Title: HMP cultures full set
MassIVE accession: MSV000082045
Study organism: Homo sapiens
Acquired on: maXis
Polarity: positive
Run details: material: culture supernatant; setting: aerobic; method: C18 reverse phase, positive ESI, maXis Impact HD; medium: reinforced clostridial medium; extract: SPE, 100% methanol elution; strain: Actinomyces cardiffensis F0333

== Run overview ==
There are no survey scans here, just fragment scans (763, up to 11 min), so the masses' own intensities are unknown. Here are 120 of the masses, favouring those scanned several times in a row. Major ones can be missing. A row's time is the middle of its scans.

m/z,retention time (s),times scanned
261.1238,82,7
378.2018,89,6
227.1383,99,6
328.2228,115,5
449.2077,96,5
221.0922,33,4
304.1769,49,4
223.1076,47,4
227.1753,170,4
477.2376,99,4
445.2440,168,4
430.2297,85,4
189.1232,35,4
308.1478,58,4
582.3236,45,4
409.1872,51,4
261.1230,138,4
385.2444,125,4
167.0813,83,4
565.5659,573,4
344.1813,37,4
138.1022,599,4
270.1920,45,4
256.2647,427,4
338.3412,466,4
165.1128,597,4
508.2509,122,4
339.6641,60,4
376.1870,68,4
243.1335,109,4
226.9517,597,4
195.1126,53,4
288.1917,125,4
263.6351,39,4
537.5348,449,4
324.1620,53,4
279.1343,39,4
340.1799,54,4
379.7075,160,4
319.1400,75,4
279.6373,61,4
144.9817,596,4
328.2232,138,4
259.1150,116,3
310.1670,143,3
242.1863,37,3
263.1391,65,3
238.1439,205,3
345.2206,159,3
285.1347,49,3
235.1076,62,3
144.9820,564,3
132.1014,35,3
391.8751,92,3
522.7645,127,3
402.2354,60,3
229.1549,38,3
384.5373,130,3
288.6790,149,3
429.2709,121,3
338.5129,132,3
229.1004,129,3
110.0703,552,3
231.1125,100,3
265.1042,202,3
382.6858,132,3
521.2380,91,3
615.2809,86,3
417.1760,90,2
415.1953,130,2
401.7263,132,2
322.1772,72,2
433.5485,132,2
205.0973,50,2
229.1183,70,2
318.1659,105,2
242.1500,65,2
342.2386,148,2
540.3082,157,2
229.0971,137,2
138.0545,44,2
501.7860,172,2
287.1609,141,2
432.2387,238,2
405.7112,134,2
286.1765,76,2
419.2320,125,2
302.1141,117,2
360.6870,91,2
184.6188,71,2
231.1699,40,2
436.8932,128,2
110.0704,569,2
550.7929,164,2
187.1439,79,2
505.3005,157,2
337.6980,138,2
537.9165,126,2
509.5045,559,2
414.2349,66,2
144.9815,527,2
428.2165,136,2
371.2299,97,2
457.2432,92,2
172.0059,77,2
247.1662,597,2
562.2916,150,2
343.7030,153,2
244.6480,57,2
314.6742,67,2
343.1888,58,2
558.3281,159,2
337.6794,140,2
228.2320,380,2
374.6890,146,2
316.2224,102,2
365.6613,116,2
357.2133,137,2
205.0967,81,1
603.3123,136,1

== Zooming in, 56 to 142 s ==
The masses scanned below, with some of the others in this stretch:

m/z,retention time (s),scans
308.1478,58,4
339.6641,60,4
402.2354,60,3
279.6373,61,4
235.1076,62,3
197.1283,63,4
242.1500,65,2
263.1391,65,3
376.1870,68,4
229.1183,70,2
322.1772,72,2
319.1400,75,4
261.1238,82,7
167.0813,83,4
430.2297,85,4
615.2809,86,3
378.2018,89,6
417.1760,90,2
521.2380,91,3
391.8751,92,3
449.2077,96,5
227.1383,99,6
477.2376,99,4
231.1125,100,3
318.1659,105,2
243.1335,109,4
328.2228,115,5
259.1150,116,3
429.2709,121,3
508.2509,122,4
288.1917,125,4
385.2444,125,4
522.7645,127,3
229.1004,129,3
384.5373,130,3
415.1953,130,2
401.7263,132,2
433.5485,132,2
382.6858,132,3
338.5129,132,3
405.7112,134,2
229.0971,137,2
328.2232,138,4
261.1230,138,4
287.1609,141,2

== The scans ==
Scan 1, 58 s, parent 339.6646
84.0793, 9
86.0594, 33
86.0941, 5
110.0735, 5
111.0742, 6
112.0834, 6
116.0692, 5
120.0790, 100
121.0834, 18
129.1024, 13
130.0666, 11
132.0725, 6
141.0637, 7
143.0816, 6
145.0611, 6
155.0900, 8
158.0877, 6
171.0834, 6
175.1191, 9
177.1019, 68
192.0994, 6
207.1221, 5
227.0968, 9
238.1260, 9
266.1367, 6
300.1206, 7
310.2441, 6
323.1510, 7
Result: Small ions: 129.1024 C6H13N2O+, 116.0692 C5H10NO2+, 86.0594 C4H8NO+, 84.0793 C5H10N+.

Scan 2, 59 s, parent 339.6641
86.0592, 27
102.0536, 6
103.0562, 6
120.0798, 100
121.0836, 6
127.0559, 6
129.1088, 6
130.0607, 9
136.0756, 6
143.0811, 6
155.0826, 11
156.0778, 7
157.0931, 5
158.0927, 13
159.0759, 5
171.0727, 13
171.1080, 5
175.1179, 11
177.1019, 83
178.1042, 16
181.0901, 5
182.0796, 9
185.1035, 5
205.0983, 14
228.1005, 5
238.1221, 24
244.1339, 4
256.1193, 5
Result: Small ions: 136.0756 C8H10NO+, 102.0536 C4H8NO2+, 86.0592 C4H8NO+.

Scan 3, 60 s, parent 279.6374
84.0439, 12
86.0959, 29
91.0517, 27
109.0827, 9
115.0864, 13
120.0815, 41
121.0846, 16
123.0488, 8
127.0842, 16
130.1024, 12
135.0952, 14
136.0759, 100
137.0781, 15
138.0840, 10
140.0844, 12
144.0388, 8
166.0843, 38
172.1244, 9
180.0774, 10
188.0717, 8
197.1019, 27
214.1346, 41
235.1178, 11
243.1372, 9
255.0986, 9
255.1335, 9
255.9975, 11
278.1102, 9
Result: Unassigned.

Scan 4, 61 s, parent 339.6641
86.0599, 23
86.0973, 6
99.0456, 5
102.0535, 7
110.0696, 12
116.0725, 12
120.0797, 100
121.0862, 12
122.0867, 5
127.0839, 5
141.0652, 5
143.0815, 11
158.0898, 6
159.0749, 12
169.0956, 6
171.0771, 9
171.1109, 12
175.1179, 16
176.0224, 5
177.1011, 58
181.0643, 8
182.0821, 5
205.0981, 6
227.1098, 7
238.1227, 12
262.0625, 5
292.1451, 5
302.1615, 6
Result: Small ions: 102.0535 C4H8NO2+, 86.0599 C4H8NO+.

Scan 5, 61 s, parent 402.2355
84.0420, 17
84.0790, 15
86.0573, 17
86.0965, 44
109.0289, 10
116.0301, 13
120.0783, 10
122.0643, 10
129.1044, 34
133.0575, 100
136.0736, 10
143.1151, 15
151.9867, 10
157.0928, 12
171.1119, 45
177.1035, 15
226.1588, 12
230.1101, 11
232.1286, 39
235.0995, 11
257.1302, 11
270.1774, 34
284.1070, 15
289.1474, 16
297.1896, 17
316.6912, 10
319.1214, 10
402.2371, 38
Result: Likely formula C17H31N5O6 ([M+H]+, ion C17H32N5O6+). A better scan would help confirm this. Estimated probability 0.89.
Peak formulas, by exact mass:
402.2371 = precursor
297.1896 = C14H25N4O3+ loss of C3H7NO3
289.1474 = C11H21N4O5+ loss of C6H11NO
270.1774 = C8H24N5O5+ loss of C9H8O
232.1286 = C9H18N3O4+ loss of C8H14N2O2
171.1119 = C8H15N2O2+
109.0289 = C6H5O2+
86.0965 = C5H12N+

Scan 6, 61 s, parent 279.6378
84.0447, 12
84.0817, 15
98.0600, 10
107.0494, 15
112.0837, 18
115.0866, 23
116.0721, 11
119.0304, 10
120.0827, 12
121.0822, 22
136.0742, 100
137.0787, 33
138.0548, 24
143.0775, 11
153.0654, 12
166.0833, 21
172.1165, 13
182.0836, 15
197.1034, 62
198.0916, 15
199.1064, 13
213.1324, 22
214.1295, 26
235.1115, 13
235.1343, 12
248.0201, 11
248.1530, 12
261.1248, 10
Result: No confident match or formula.

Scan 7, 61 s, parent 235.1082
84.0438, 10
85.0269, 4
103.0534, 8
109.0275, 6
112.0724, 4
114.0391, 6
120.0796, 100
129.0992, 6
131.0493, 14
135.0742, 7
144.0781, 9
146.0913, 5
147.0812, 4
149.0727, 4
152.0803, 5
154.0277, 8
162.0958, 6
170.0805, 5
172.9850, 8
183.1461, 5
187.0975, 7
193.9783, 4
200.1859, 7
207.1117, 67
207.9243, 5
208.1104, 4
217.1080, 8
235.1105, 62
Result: Formula candidates: C12H15N2O3+ 0.72. If right, neutral C12H14N2O3, [M+H]+. Under C12H15N2O3+: peaks explained: 207.1117 C11H15N2O2+, 170.0805 C8H12NO3+, 131.0493 C9H7O+, 109.0275 C6H5O2+, 103.0534 C8H7+, 84.0438 C4H6NO+. Neutral losses: CO to 207.1117.

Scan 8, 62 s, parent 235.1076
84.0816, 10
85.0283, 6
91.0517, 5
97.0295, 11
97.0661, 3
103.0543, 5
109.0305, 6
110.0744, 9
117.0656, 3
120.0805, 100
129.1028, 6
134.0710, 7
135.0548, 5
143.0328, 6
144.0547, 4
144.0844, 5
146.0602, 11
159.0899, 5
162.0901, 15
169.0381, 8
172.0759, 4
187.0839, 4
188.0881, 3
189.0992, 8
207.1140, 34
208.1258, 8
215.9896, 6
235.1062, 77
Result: Tentatively CYCLO(-PHE-SER), O=C1NC(Cc2ccccc2)C(=O)NC1CO or a related isomer (C12H14N2O3, [M+H]+). Estimated probability 0.69.
Peak formulas, by exact mass:
235.1062 = precursor
162.0901 = C10H12NO+ loss of C2H3NO2
159.0899 = C10H11N2+ loss of C2H4O3
146.0602 = C9H8NO+ loss of C3H7NO2
135.0548 = C7H7N2O+ loss of C5H8O2
103.0543 = C8H7+ loss of C4H8N2O3
85.0283 = C4H5O2+ loss of C8H10N2O

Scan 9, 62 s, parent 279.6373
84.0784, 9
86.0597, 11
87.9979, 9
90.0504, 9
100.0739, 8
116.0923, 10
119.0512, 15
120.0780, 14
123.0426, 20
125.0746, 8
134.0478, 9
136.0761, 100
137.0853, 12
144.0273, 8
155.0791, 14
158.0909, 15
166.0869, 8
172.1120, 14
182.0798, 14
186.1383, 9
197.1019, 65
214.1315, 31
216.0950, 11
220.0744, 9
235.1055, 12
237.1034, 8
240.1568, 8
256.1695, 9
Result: Not annotated.

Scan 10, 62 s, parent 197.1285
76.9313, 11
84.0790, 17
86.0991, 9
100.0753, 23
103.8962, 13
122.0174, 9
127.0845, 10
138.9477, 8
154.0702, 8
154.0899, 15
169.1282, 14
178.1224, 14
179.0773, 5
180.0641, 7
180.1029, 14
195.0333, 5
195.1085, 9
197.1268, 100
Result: Likely formula C10H16N2O2 ([M+H]+, ion C10H17N2O2+).

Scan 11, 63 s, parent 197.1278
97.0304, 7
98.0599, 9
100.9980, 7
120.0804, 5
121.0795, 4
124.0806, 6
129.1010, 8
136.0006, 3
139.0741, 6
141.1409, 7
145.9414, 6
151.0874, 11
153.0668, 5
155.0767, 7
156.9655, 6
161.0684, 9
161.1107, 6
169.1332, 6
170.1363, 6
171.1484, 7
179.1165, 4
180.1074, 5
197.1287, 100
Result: Likely formula C10H16N2O2 ([M+H]+, ion C10H17N2O2+).

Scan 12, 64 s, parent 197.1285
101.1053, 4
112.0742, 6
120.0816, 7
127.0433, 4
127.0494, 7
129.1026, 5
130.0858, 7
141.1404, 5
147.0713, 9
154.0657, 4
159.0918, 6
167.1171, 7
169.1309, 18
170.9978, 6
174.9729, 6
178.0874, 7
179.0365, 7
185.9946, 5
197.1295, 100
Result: Neutral losses: CH2O to 167.1171. Small ions: 129.1026 C6H13N2O+.

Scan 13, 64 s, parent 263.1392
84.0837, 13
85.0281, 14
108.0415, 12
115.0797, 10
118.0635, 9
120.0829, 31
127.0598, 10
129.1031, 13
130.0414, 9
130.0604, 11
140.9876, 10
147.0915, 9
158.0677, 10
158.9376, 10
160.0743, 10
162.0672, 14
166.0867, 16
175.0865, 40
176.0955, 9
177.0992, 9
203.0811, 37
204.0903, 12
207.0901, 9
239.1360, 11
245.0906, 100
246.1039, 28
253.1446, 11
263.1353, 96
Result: Tentative composition C14H19N2O3+. A better scan would help confirm this.

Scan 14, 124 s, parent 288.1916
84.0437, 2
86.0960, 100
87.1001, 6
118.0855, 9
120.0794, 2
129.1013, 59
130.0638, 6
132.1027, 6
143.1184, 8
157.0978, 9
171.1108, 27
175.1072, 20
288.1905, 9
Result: Likely formula C13H25N3O4 ([M+H]+, ion C13H26N3O4+). Estimated probability 1.00.
Ranked candidates for C13H25N3O4 [M+H]+:
10% Gly-Val-Leu, CC(C)CC(NC(=O)C(NC(=O)CN)C(C)C)C(=O)O
8% Gly-Leu-Val, CC(C)CC(NC(=O)CN)C(=O)NC(C(=O)O)C(C)C
7% Leu-Gly-Val, CC(C)CC(N)C(=O)NCC(=O)NC(C(=O)O)C(C)C
6% Gly-Ile-Val, CCC(C)C(NC(=O)CN)C(=O)NC(C(=O)O)C(C)C
5% Gly-Val-Ile, CCC(C)C(NC(=O)C(NC(=O)CN)C(C)C)C(=O)O
64% something else
Peak formulas, by exact mass:
288.1905 = precursor
175.1072 = C7H15N2O3+ loss of C6H11NO
171.1108 = C8H15N2O2+ loss of C5H11NO2
130.0638 = C9H8N+
129.1013 = C6H13N2O+ loss of C7H13NO3
118.0855 = C5H12NO2+ loss of C8H14N2O2
86.0960 = C5H12N+

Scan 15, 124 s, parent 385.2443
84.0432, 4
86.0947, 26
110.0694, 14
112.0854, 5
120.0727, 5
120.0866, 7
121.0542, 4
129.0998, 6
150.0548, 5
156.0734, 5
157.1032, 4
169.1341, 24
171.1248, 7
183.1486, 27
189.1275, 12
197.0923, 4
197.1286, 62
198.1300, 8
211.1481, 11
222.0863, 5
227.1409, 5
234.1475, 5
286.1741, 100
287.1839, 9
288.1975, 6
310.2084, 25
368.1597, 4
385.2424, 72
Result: Likely formula C18H32N4O5 ([M+H]+, ion C18H33N4O5+). Estimated probability 0.95.
Ranked candidates for C18H32N4O5 [M+H]+:
15% CC(C)CC(NC(=O)C1CCCN1C(=O)C(N)C(C)C)C(=O)NCC(=O)O (in silico)
4% CCC(C)C(NC(=O)C1CCCN1C(=O)C(N)C(C)C)C(=O)NCC(=O)O (in silico)
81% something else
Peak formulas, by exact mass:
385.2424 = precursor
286.1741 = C13H24N3O4+ loss of C5H9NO
234.1475 = C14H20NO2+ loss of C4H13N3O3
227.1409 = C16H19O+
211.1481 = C16H19+
197.1286 = C10H17N2O2+ loss of C8H16N2O3
197.0923 = C9H13N2O3+ loss of C9H20N2O2
189.1275 = C13H17O+ loss of C5H16N4O4
183.1486 = C10H19N2O+
150.0548 = C8H8NO2+
112.0854 = C5H10N3+
110.0694 = C5H8N3+
84.0432 = C4H6NO+

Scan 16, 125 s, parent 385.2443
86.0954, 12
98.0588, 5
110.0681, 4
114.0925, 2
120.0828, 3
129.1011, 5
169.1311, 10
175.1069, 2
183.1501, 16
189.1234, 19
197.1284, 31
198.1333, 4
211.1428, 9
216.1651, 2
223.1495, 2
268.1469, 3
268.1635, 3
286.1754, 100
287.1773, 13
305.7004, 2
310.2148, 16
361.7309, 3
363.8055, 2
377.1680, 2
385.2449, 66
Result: Likely formula C18H32N4O5 ([M+H]+, ion C18H33N4O5+). Estimated probability 0.97.
Ranked candidates for C18H32N4O5 [M+H]+:
15% CC(C)CC(NC(=O)C1CCCN1C(=O)C(N)C(C)C)C(=O)NCC(=O)O (in silico)
4% CCC(C)C(NC(=O)C1CCCN1C(=O)C(N)C(C)C)C(=O)NCC(=O)O (in silico)
81% something else
Peak formulas, by exact mass:
385.2449 = precursor
286.1754 = C13H24N3O4+ loss of C5H9NO
211.1428 = C11H19N2O2+ loss of C7H14N2O3
197.1284 = C10H17N2O2+ loss of C8H16N2O3
189.1234 = C8H17N2O3+ loss of C10H16N2O2
129.1011 = C6H13N2O+
98.0588 = C5H8NO+
86.0954 = C5H12N+

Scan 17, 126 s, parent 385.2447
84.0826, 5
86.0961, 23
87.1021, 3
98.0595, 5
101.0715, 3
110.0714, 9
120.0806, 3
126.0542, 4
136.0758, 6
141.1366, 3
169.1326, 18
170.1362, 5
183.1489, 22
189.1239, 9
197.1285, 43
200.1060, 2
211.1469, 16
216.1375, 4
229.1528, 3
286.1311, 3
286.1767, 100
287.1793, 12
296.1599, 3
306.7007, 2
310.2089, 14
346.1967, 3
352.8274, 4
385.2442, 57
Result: Likely formula C18H32N4O5 ([M+H]+, ion C18H33N4O5+). Estimated probability 0.97. Likely class: Polypeptides.
Ranked candidates for C18H32N4O5 [M+H]+:
15% CC(C)CC(NC(=O)C1CCCN1C(=O)C(N)C(C)C)C(=O)NCC(=O)O (in silico)
4% CCC(C)C(NC(=O)C1CCCN1C(=O)C(N)C(C)C)C(=O)NCC(=O)O (in silico)
81% something else
Peak formulas, by exact mass:
385.2442 = precursor
310.2089 = C16H28N3O3+ loss of C2H5NO2
211.1469 = C16H19+
197.1285 = C10H17N2O2+ loss of C8H16N2O3
183.1489 = C10H19N2O+
169.1326 = C9H17N2O+
136.0758 = C8H10NO+
110.0714 = C5H8N3+
98.0595 = C5H8NO+
86.0961 = C5H12N+

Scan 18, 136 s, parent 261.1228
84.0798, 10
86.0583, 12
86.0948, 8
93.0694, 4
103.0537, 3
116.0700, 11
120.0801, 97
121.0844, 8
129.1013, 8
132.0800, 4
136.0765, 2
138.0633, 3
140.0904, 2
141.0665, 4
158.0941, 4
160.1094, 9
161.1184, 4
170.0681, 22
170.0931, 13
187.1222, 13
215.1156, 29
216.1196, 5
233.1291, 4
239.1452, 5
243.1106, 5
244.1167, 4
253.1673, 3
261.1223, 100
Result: The ion is C14H17N2O3+. Estimated probability 1.00.
Peak formulas, by exact mass:
261.1223 = precursor
243.1106 = C14H15N2O2+ loss of H2O
215.1156 = C13H15N2O+ loss of CH2O2
187.1222 = C12H15N2+ loss of C2H2O3
170.0681 = C7H10N2O3+•
132.0800 = C9H10N+ loss of C5H7NO3
129.1013 = C6H13N2O+ loss of C8H4O2
116.0700 = C5H10NO2+ loss of C9H7NO
93.0694 = C7H9+ loss of C7H8N2O3
86.0948 = C5H12N+ loss of C9H5NO3
84.0798 = C5H10N+ loss of C9H7NO3

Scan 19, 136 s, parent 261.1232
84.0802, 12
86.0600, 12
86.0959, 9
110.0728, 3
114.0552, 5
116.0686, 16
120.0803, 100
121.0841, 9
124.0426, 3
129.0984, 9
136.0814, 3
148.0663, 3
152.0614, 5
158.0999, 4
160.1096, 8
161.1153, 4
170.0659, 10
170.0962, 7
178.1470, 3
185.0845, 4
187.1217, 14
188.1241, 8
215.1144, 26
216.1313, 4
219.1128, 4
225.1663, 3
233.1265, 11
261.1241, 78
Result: The ion is C14H17N2O3+. Estimated probability 1.00.
Peak formulas, by exact mass:
261.1241 = precursor
233.1265 = C13H17N2O2+ loss of CO
187.1217 = C12H15N2+ loss of C2H2O3
170.0962 = C12H12N+ loss of C2H5NO3
114.0552 = C5H8NO2+ loss of C9H9NO
86.0959 = C5H12N+ loss of C9H5NO3
86.0600 = C4H8NO+ loss of C10H9NO2
84.0802 = C5H10N+ loss of C9H7NO3

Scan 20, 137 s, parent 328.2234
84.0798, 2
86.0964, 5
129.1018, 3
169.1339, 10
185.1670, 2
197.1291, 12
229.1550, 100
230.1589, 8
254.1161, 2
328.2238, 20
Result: Likely formula C16H29N3O4 ([M+H]+, ion C16H30N3O4+). Estimated probability 0.98.
Ranked candidates for C16H29N3O4 [M+H]+:
50% Diprotin B, CC(C)CC(NC(=O)C1CCCN1C(=O)C(N)C(C)C)C(=O)O
31% CCC(C)C(NC(=O)C1CCCN1C(=O)C(N)C(C)C)C(=O)O
19% something else
Peak formulas, by exact mass:
328.2238 = precursor
229.1550 = C11H21N2O3+ loss of C5H9NO
169.1339 = C9H17N2O+ loss of C7H13NO3
86.0964 = C5H12N+

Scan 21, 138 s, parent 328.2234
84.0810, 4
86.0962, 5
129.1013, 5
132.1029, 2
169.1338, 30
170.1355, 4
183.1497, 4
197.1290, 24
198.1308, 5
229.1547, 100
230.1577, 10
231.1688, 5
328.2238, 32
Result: Likely formula C16H29N3O4 ([M+H]+, ion C16H30N3O4+). Estimated probability 0.98.
Ranked candidates for C16H29N3O4 [M+H]+:
44% Diprotin B, CC(C)CC(NC(=O)C1CCCN1C(=O)C(N)C(C)C)C(=O)O
30% CCC(C)C(NC(=O)C1CCCN1C(=O)C(N)C(C)C)C(=O)O
26% something else
Peak formulas, by exact mass:
328.2238 = precursor
231.1688 = C11H23N2O3+ loss of C5H7NO
229.1547 = C11H21N2O3+ loss of C5H9NO
197.1290 = C10H17N2O2+ loss of C6H13NO2
169.1338 = C9H17N2O+ loss of C7H13NO3
129.1013 = C6H13N2O+ loss of C10H17NO3
86.0962 = C5H12N+

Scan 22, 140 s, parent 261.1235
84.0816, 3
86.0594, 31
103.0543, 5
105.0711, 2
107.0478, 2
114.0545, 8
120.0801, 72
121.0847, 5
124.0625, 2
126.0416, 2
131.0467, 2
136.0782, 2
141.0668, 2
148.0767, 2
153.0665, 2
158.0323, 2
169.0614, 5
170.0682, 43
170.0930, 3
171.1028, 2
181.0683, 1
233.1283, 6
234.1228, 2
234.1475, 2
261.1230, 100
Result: Formula C14H16N2O3, ion [M+H]+. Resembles cyclo(Phe-4-Hyp) (O=C1NC(Cc2ccccc2)C(=O)N2CC(O)CC12) but not peak for peak; possibly an isomer.
Peak formulas, by exact mass:
261.1230 = precursor
233.1283 = C13H17N2O2+ loss of CO
170.0682 = C7H10N2O3+•
114.0545 = C5H8NO2+ loss of C9H9NO
103.0543 = C8H7+ loss of C6H10N2O3

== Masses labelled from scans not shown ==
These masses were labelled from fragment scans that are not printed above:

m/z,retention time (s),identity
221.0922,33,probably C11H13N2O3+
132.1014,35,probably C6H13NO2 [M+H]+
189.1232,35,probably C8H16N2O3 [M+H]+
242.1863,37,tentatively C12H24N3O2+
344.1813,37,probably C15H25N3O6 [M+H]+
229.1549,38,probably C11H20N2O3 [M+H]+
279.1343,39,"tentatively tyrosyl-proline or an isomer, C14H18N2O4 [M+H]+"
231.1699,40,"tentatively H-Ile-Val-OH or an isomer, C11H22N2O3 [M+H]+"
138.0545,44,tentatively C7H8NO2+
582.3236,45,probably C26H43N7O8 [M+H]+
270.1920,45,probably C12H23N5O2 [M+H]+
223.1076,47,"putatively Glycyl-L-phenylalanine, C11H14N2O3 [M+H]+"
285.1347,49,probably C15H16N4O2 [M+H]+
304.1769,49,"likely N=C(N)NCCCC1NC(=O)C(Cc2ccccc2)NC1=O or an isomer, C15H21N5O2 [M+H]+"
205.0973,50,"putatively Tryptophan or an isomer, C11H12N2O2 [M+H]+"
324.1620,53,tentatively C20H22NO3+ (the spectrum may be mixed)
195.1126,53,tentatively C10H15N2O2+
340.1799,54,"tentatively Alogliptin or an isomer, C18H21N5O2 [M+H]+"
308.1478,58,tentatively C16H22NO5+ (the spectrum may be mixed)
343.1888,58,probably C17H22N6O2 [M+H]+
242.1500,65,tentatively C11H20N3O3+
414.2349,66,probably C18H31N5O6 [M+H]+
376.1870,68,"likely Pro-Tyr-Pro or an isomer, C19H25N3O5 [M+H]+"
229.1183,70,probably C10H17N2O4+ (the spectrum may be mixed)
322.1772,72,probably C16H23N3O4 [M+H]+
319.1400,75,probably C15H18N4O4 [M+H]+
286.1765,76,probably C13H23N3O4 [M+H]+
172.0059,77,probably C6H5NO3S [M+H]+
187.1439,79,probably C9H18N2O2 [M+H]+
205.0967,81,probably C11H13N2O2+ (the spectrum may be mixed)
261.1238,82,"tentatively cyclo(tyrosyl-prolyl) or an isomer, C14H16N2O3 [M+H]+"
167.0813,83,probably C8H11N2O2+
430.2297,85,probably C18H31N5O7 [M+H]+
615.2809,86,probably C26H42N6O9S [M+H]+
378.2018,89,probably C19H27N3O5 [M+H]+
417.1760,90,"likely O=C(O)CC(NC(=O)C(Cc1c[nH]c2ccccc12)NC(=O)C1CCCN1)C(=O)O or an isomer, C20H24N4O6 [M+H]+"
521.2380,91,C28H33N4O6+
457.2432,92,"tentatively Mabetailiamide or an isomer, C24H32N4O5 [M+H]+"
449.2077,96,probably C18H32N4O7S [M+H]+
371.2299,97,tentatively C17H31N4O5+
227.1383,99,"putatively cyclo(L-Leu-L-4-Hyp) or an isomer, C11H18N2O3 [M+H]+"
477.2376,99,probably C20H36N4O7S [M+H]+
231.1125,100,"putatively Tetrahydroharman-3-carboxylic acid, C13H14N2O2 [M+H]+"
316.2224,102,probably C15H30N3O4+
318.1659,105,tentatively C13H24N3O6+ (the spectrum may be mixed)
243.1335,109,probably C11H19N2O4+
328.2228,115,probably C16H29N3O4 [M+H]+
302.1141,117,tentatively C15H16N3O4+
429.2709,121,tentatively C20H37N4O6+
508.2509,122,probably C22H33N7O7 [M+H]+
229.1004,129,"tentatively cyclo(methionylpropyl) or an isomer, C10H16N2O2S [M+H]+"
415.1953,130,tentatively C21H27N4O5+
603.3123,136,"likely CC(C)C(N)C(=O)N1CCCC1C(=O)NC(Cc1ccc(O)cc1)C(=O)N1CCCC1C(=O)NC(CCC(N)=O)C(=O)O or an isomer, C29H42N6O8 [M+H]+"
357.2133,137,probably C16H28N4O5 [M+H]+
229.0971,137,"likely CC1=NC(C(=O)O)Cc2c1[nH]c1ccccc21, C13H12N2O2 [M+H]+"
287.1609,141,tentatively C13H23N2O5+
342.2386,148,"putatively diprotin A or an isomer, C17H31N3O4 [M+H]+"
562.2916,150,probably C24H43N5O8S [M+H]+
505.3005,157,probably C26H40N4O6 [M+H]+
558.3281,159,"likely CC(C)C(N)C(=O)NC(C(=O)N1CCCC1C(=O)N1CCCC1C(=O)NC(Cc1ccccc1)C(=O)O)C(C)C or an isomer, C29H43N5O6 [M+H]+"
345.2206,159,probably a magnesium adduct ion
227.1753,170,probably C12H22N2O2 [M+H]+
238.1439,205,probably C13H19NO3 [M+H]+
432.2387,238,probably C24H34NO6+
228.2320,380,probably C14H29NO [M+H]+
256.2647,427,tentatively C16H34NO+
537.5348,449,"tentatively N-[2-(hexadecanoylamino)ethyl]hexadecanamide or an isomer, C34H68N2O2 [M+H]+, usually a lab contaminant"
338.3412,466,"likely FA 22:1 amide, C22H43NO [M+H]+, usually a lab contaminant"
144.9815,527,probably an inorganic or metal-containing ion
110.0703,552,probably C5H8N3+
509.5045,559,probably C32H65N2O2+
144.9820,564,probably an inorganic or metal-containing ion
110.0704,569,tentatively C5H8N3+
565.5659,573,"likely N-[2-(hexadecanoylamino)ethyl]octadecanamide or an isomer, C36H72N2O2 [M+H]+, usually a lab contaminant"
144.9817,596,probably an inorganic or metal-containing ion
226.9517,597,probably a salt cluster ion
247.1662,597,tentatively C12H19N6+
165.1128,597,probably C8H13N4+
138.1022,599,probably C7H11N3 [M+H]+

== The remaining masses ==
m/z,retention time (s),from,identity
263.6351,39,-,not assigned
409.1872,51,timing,probably [2M+H]+ of the molecule that gives 205.0973 (putatively Tryptophan or an isomer)
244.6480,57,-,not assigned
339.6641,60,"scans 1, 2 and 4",not assigned
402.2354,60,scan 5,probably C17H31N5O6 [M+H]+
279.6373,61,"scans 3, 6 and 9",not assigned
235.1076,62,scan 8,"tentatively CYCLO(-PHE-SER) or an isomer, C12H14N2O3 [M+H]+"
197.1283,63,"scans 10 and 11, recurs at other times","probably C10H16N2O2 [M+H]+ (perhaps background, or a peak's tail)"
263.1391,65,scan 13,tentatively C14H19N2O3+
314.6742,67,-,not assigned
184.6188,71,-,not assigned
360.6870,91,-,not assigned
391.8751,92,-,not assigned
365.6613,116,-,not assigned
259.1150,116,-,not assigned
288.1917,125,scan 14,probably C13H25N3O4 [M+H]+
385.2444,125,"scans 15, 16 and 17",probably C18H32N4O5 [M+H]+
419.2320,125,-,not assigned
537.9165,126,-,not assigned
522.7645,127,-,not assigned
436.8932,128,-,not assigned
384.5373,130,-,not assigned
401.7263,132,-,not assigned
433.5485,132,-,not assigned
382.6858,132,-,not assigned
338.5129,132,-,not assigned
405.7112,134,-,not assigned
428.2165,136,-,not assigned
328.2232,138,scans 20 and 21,probably C16H29N3O4 [M+H]+
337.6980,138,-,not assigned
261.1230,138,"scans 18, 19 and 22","tentatively cyclo(Phe-4-Hyp) or an isomer, C14H16N2O3 [M+H]+"
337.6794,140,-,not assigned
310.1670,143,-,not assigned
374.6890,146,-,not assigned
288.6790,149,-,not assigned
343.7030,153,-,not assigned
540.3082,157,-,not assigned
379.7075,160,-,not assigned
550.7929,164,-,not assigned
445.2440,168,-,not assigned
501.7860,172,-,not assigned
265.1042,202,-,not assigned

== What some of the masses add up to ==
- At 50 s, 2 masses probably come from one molecule, putatively Tryptophan or an isomer (C11H12N2O2): 205.0973 [M+H]+ and 409.1872 [2M+H]+.